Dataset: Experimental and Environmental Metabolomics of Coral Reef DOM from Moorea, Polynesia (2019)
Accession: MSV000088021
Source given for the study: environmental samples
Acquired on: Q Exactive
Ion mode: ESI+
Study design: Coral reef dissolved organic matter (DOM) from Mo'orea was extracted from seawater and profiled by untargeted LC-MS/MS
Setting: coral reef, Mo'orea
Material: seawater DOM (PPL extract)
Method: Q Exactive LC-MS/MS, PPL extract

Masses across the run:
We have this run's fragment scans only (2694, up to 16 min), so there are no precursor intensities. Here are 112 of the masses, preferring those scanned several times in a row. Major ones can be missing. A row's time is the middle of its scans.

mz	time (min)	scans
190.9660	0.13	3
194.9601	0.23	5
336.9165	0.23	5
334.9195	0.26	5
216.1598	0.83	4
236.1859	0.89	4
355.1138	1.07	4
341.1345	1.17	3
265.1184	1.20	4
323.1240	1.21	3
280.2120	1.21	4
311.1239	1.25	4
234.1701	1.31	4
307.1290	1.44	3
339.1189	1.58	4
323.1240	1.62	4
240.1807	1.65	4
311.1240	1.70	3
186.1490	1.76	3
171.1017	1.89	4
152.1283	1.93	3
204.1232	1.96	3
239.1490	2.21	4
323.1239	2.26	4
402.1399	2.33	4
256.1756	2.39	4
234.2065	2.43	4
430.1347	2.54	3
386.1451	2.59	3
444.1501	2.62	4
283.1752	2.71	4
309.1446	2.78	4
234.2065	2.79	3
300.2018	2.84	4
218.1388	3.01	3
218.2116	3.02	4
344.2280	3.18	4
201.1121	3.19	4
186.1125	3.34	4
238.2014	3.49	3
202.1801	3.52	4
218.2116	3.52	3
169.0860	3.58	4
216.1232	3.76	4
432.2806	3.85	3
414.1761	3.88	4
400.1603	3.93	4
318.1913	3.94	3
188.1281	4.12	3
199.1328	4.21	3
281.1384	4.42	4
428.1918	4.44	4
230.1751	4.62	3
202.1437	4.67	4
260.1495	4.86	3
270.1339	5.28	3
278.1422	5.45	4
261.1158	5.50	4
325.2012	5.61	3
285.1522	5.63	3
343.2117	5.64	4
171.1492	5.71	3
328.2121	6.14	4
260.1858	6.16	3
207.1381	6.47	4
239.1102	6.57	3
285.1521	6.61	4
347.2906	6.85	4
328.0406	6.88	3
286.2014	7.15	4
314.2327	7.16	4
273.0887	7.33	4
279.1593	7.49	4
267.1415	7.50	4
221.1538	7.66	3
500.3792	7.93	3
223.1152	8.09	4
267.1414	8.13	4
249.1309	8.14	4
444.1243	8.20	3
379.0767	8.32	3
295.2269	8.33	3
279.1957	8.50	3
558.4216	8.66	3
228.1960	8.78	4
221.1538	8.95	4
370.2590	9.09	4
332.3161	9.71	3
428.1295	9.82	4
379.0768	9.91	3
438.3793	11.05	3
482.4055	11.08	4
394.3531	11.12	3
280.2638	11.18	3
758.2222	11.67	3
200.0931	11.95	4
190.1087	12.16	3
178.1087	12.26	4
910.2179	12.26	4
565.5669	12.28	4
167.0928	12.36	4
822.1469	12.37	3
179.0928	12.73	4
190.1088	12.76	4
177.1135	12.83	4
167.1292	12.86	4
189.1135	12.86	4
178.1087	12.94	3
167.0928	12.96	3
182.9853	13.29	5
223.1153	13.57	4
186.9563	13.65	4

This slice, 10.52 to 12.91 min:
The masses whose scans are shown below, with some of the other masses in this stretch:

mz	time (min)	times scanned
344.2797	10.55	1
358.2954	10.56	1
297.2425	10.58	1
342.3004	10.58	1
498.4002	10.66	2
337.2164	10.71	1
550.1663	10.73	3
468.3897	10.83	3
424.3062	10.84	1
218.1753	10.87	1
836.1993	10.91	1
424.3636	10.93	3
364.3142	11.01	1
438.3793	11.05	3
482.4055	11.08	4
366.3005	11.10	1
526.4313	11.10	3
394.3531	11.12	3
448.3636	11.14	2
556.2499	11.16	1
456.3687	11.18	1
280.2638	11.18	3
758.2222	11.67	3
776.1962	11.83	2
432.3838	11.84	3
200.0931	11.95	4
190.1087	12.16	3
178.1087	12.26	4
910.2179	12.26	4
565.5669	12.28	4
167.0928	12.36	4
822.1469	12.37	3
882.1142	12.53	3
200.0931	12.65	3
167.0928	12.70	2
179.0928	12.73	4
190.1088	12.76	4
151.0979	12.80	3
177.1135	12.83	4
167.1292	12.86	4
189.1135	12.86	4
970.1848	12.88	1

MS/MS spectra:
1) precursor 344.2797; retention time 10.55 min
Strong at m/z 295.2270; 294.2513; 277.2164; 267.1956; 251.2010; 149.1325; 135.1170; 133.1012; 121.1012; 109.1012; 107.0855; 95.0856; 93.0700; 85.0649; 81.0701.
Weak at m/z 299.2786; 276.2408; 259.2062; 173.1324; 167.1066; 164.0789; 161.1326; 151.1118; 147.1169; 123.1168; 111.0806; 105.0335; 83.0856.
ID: Ion formula C19H38NO4+; adduct and structure open. (p = 0.94).
Annotated peaks:
- 295.2270: C18H31O3+
- 277.2164: C18H29O2+
- 267.1956: C16H27O3+
- 259.2062: C18H27O+
- 251.2010: C16H27O2+
- 173.1324: C13H17+
- 167.1066: C10H15O2+
- 161.1326: C12H17+
- 151.1118: C10H15O+
- 149.1325: C11H17+
- 147.1169: C11H15+
- 135.1170: C10H15+
- 123.1168: C9H15+
- 111.0806: C7H11O+
- 109.1012: C8H13+
- 107.0855: C8H11+
- 105.0335: C7H5O+
- 95.0856: C7H11+
- 93.0700: C7H9+
- 85.0649: C5H9O+
- 83.0856: C6H11+
- 81.0701: C6H9+

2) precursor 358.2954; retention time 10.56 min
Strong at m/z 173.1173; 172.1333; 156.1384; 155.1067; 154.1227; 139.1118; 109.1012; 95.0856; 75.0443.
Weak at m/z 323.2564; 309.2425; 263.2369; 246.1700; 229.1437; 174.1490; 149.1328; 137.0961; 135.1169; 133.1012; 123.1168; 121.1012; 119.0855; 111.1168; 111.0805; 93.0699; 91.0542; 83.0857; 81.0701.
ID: Ion formula C20H40NO4+; adduct and structure open. (p = 0.93).
Annotated peaks:
- 309.2425: C19H33O3+
- 263.2369: C18H31O+
- 246.1700: C12H24NO4+
- 229.1437: C12H21O4+
- 174.1490: C9H20NO2+
- 173.1173: C9H17O3+
- 172.1333: C9H18NO2+
- 156.1384: C9H18NO+
- 155.1067: C9H15O2+
- 154.1227: C9H16NO+
- 149.1328: C11H17+
- 139.1118: C9H15O+
- 137.0961: C9H13O+
- 135.1169: C10H15+
- 123.1168: C9H15+
- 119.0855: C9H11+
- 111.1168: C8H15+
- 111.0805: C7H11O+
- 109.1012: C8H13+
- 95.0856: C7H11+
- 93.0699: C7H9+
- 91.0542: C7H7+
- 83.0857: C6H11+
- 81.0701: C6H9+
- 75.0443: C3H7O2+

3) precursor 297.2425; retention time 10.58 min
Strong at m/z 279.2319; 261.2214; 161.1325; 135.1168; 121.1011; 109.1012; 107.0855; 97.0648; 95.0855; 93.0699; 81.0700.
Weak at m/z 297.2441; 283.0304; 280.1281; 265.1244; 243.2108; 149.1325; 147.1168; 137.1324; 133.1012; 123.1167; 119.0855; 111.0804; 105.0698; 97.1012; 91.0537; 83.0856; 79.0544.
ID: Ion formula C18H33O3+; adduct and structure open. (p = 1.00).
Annotated peaks:
- 297.2441: C18H33O3+ precursor
- 279.2319: C18H31O2+ loss of H2O
- 261.2214: C18H29O+ loss of 2 H2O
- 243.2108: C18H27+ loss of 3 H2O
- 161.1325: C12H17+
- 149.1325: C11H17+
- 147.1168: C11H15+
- 137.1324: C10H17+
- 135.1168: C10H15+
- 123.1167: C9H15+
- 119.0855: C9H11+
- 111.0804: C7H11O+
- 109.1012: C8H13+
- 107.0855: C8H11+
- 105.0698: C8H9+
- 97.1012: C7H13+
- 97.0648: C6H9O+
- 95.0855: C7H11+
- 93.0699: C7H9+
- 83.0856: C6H11+
- 81.0700: C6H9+
- 79.0544: C6H7+

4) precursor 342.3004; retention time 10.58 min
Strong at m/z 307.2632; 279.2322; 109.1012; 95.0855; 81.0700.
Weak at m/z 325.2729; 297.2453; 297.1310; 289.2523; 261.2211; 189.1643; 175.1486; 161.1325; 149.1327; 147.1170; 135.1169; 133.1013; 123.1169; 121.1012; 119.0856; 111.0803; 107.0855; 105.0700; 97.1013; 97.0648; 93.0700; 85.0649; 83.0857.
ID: C20H40NO3+; most likely C20H36O3 as [M+NH4]+. No structure assigned. (p = 0.92).
Annotated peaks:
- 307.2632: C20H35O2+ loss of H2O + NH3
- 289.2523: C20H33O+ loss of 2 H2O + NH3
- 279.2322: C18H31O2+
- 175.1486: C13H19+
- 161.1325: C12H17+
- 149.1327: C11H17+
- 147.1170: C11H15+
- 135.1169: C10H15+
- 123.1169: C9H15+
- 119.0856: C9H11+
- 111.0803: C7H11O+
- 109.1012: C8H13+
- 107.0855: C8H11+
- 97.1013: C7H13+
- 97.0648: C6H9O+
- 95.0855: C7H11+
- 93.0700: C7H9+
- 85.0649: C5H9O+
- 83.0857: C6H11+
- 81.0700: C6H9+

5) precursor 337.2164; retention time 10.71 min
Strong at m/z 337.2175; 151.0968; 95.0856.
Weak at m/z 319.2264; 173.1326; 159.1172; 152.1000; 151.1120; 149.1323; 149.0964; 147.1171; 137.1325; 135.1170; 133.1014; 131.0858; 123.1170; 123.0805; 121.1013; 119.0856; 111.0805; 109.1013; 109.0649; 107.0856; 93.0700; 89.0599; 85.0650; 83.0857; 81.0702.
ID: By mass alone: 173.1326 C13H17+, 159.1172 C12H15+, 151.1120 C10H15O+, 151.0968 C6H15O4+, 149.1323 C11H17+, 149.0964 C10H13O+, 147.1171 C11H15+, 137.1325 C10H17+, 135.1170 C10H15+, 131.0858 C10H11+, 123.1170 C9H15+, 119.0856 C9H11+, 111.0805 C7H11O+, 109.1013 C8H13+, 109.0649 C7H9O+, 107.0856 C8H11+, 95.0856 C7H11+, 93.0700 C7H9+, 89.0599 C4H9O2+, 85.0650 C5H9O+, 83.0857 C6H11+, 81.0702 C6H9+.

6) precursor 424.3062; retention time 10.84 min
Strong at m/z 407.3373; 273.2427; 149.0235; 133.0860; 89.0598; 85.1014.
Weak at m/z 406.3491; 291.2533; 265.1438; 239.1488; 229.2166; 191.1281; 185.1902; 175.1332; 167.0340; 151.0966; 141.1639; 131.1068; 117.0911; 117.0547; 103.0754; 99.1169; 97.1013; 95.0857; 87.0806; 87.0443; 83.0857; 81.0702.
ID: Best ion formula, uncertain: C24H42NO5+. (p = 0.79).
Annotated peaks:
- 291.2533: C16H35O4+
- 273.2427: C16H33O3+
- 265.1438: C15H21O4+
- 229.2166: C14H29O2+
- 185.1902: C12H25O+
- 175.1332: C9H19O3+
- 167.0340: C8H7O4+
- 151.0966: C6H15O4+
- 149.0235: C8H5O3+
- 141.1639: C10H21+
- 131.1068: C7H15O2+
- 117.0911: C6H13O2+
- 117.0547: C5H9O3+
- 103.0754: C5H11O2+
- 99.1169: C7H15+
- 97.1013: C7H13+
- 87.0806: C5H11O+
- 87.0443: C4H7O2+
- 85.1014: C6H13+
- 83.0857: C6H11+

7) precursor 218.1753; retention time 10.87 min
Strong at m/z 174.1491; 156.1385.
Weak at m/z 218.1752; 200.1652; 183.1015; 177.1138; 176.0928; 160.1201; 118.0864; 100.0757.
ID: C11H24NO3+; most likely C11H23NO3 as [M+H]+. No structure assigned. (p = 0.77).
Annotated peaks:
- 218.1752: C11H24NO3+ precursor
- 200.1652: C11H22NO2+ loss of H2O
- 174.1491: C9H20NO2+ loss of C2H4O
- 156.1385: C9H18NO+ loss of C2H6O2
- 118.0864: C5H12NO2+
- 100.0757: C5H10NO+

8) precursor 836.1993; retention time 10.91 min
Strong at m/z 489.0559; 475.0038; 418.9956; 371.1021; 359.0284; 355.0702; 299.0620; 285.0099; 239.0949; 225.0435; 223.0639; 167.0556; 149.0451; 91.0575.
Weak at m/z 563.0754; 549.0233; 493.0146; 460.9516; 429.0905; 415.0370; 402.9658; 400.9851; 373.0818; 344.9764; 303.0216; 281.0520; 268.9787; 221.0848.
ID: Likely siloxane background ion. (p = 0.95)

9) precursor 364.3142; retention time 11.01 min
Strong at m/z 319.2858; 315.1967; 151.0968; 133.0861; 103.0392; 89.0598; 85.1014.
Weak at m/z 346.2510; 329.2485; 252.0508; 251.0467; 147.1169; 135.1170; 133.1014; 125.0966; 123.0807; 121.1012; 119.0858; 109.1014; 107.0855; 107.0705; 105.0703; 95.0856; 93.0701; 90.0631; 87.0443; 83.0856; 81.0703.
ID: Tentatively 3,6,9,12-Tetraoxatetracosan-1-ol, CCCCCCCCCCCCOCCOCCOCCOCCO or a related isomer (C20H42O5, [M+H]+). (p = 0.64) Class: Organooxygen compounds. The selected precursor is its M+1 isotope peak.

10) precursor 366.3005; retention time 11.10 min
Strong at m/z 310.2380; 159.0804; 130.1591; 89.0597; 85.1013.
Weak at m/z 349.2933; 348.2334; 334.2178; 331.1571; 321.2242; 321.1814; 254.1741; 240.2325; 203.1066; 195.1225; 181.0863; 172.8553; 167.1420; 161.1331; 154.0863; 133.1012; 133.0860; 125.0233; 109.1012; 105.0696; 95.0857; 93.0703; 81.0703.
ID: C22H40NO3+; most likely C22H39NO3 as [M+H]+. No structure assigned. (p = 0.83).
Annotated peaks:
- 310.2380: C18H32NO3+ loss of C4H8
- 240.2325: C15H30NO+
- 181.0863: C10H13O3+
- 161.1331: C12H17+
- 159.0804: C11H11O+
- 154.0863: C8H12NO2+
- 130.1591: C8H20N+
- 125.0233: C6H5O3+
- 109.1012: C8H13+
- 105.0696: C8H9+
- 95.0857: C7H11+
- 93.0703: C7H9+
- 85.1013: C6H13+
- 81.0703: C6H9+

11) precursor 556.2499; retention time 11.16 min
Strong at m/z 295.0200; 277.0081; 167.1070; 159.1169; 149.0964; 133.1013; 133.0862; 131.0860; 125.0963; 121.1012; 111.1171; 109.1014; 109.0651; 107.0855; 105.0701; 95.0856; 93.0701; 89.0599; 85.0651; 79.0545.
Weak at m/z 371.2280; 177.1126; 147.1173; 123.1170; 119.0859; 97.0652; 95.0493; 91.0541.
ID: Ranked ion formulas (unconfirmed): C25H38N3O11+, score 0.14. By mass alone: 167.1070 C10H15O2+, 159.1169 C12H15+, 149.0964 C10H13O+, 147.1173 C11H15+, 131.0860 C10H11+, 125.0963 C8H13O+, 123.1170 C9H15+, 119.0859 C9H11+, 111.1171 C8H15+, 109.1014 C8H13+, 109.0651 C7H9O+, 107.0855 C8H11+, 105.0701 C8H9+, 97.0652 C6H9O+, 95.0856 C7H11+, 95.0493 C6H7O+, 93.0701 C7H9+, 91.0541 C7H7+, 89.0599 C4H9O2+, 85.0651 C5H9O+, 79.0545 C6H7+.

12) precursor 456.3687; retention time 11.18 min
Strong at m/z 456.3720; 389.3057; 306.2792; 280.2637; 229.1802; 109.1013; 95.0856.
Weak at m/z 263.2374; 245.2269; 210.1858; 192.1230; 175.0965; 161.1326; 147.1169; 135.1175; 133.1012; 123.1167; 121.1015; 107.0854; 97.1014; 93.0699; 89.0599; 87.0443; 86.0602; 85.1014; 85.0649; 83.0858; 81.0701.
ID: Ion formula C26H50NO5+; adduct and structure open. This scan alone may not settle the call. (p = 0.94).
Annotated peaks:
- 456.3720: C26H50NO5+ precursor
- 389.3057: C25H41O3+
- 306.2792: C20H36NO+
- 280.2637: C18H34NO+
- 263.2374: C18H31O+
- 245.2269: C18H29+
- 229.1802: C13H25O3+
- 210.1858: C13H24NO+
- 192.1230: C8H18NO4+
- 175.0965: C8H15O4+
- 161.1326: C12H17+
- 147.1169: C11H15+
- 135.1175: C10H15+
- 123.1167: C9H15+
- 109.1013: C8H13+
- 107.0854: C8H11+
- 97.1014: C7H13+
- 95.0856: C7H11+
- 93.0699: C7H9+
- 87.0443: C4H7O2+
- 85.1014: C6H13+
- 85.0649: C5H9O+
- 83.0858: C6H11+
- 81.0701: C6H9+

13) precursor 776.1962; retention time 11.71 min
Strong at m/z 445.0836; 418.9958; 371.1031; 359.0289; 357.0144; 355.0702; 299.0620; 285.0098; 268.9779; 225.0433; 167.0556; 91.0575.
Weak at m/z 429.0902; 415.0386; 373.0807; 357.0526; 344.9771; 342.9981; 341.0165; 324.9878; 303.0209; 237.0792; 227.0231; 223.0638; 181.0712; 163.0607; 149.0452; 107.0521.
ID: Likely siloxane background ion. (p = 0.95)

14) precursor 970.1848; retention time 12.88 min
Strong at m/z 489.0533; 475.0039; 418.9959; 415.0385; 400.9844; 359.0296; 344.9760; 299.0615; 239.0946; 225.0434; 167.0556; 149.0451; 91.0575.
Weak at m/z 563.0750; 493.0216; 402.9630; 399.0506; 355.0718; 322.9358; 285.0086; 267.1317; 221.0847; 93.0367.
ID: Likely siloxane background ion. (p = 0.95)

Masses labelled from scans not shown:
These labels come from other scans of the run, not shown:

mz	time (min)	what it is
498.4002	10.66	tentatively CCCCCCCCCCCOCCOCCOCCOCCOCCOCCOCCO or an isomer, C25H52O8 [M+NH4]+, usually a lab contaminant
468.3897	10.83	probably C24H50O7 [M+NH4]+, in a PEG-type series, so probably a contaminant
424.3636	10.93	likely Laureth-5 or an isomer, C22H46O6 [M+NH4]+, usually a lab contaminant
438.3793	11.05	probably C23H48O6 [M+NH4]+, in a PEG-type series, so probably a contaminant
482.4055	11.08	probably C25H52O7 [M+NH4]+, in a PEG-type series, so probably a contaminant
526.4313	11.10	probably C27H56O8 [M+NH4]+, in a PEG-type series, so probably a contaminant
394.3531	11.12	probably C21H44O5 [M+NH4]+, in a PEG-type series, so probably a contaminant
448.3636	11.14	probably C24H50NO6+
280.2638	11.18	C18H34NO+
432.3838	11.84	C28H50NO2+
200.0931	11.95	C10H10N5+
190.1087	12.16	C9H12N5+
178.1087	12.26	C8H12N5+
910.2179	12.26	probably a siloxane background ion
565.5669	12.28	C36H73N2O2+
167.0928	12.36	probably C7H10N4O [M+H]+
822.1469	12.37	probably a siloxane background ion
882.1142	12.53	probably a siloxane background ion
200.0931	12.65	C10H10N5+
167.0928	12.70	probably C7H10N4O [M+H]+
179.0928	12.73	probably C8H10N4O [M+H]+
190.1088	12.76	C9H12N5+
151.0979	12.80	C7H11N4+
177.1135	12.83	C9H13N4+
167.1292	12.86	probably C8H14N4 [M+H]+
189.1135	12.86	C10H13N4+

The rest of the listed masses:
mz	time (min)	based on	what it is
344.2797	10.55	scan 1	C19H38NO4+
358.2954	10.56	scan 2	C20H40NO4+
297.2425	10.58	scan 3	C18H33O3+
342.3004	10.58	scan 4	probably C20H36O3 [M+NH4]+
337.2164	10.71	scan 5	unassigned
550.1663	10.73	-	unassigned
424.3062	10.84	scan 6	tentatively C24H42NO5+
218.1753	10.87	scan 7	probably C11H23NO3 [M+H]+
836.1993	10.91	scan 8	probably a siloxane background ion
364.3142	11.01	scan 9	perhaps an isotope peak of C20H43O5+
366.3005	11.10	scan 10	probably C22H39NO3 [M+H]+
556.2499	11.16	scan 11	unassigned
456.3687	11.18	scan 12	probably C26H50NO5+
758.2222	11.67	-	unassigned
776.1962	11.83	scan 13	probably a siloxane background ion
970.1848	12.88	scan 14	probably a siloxane background ion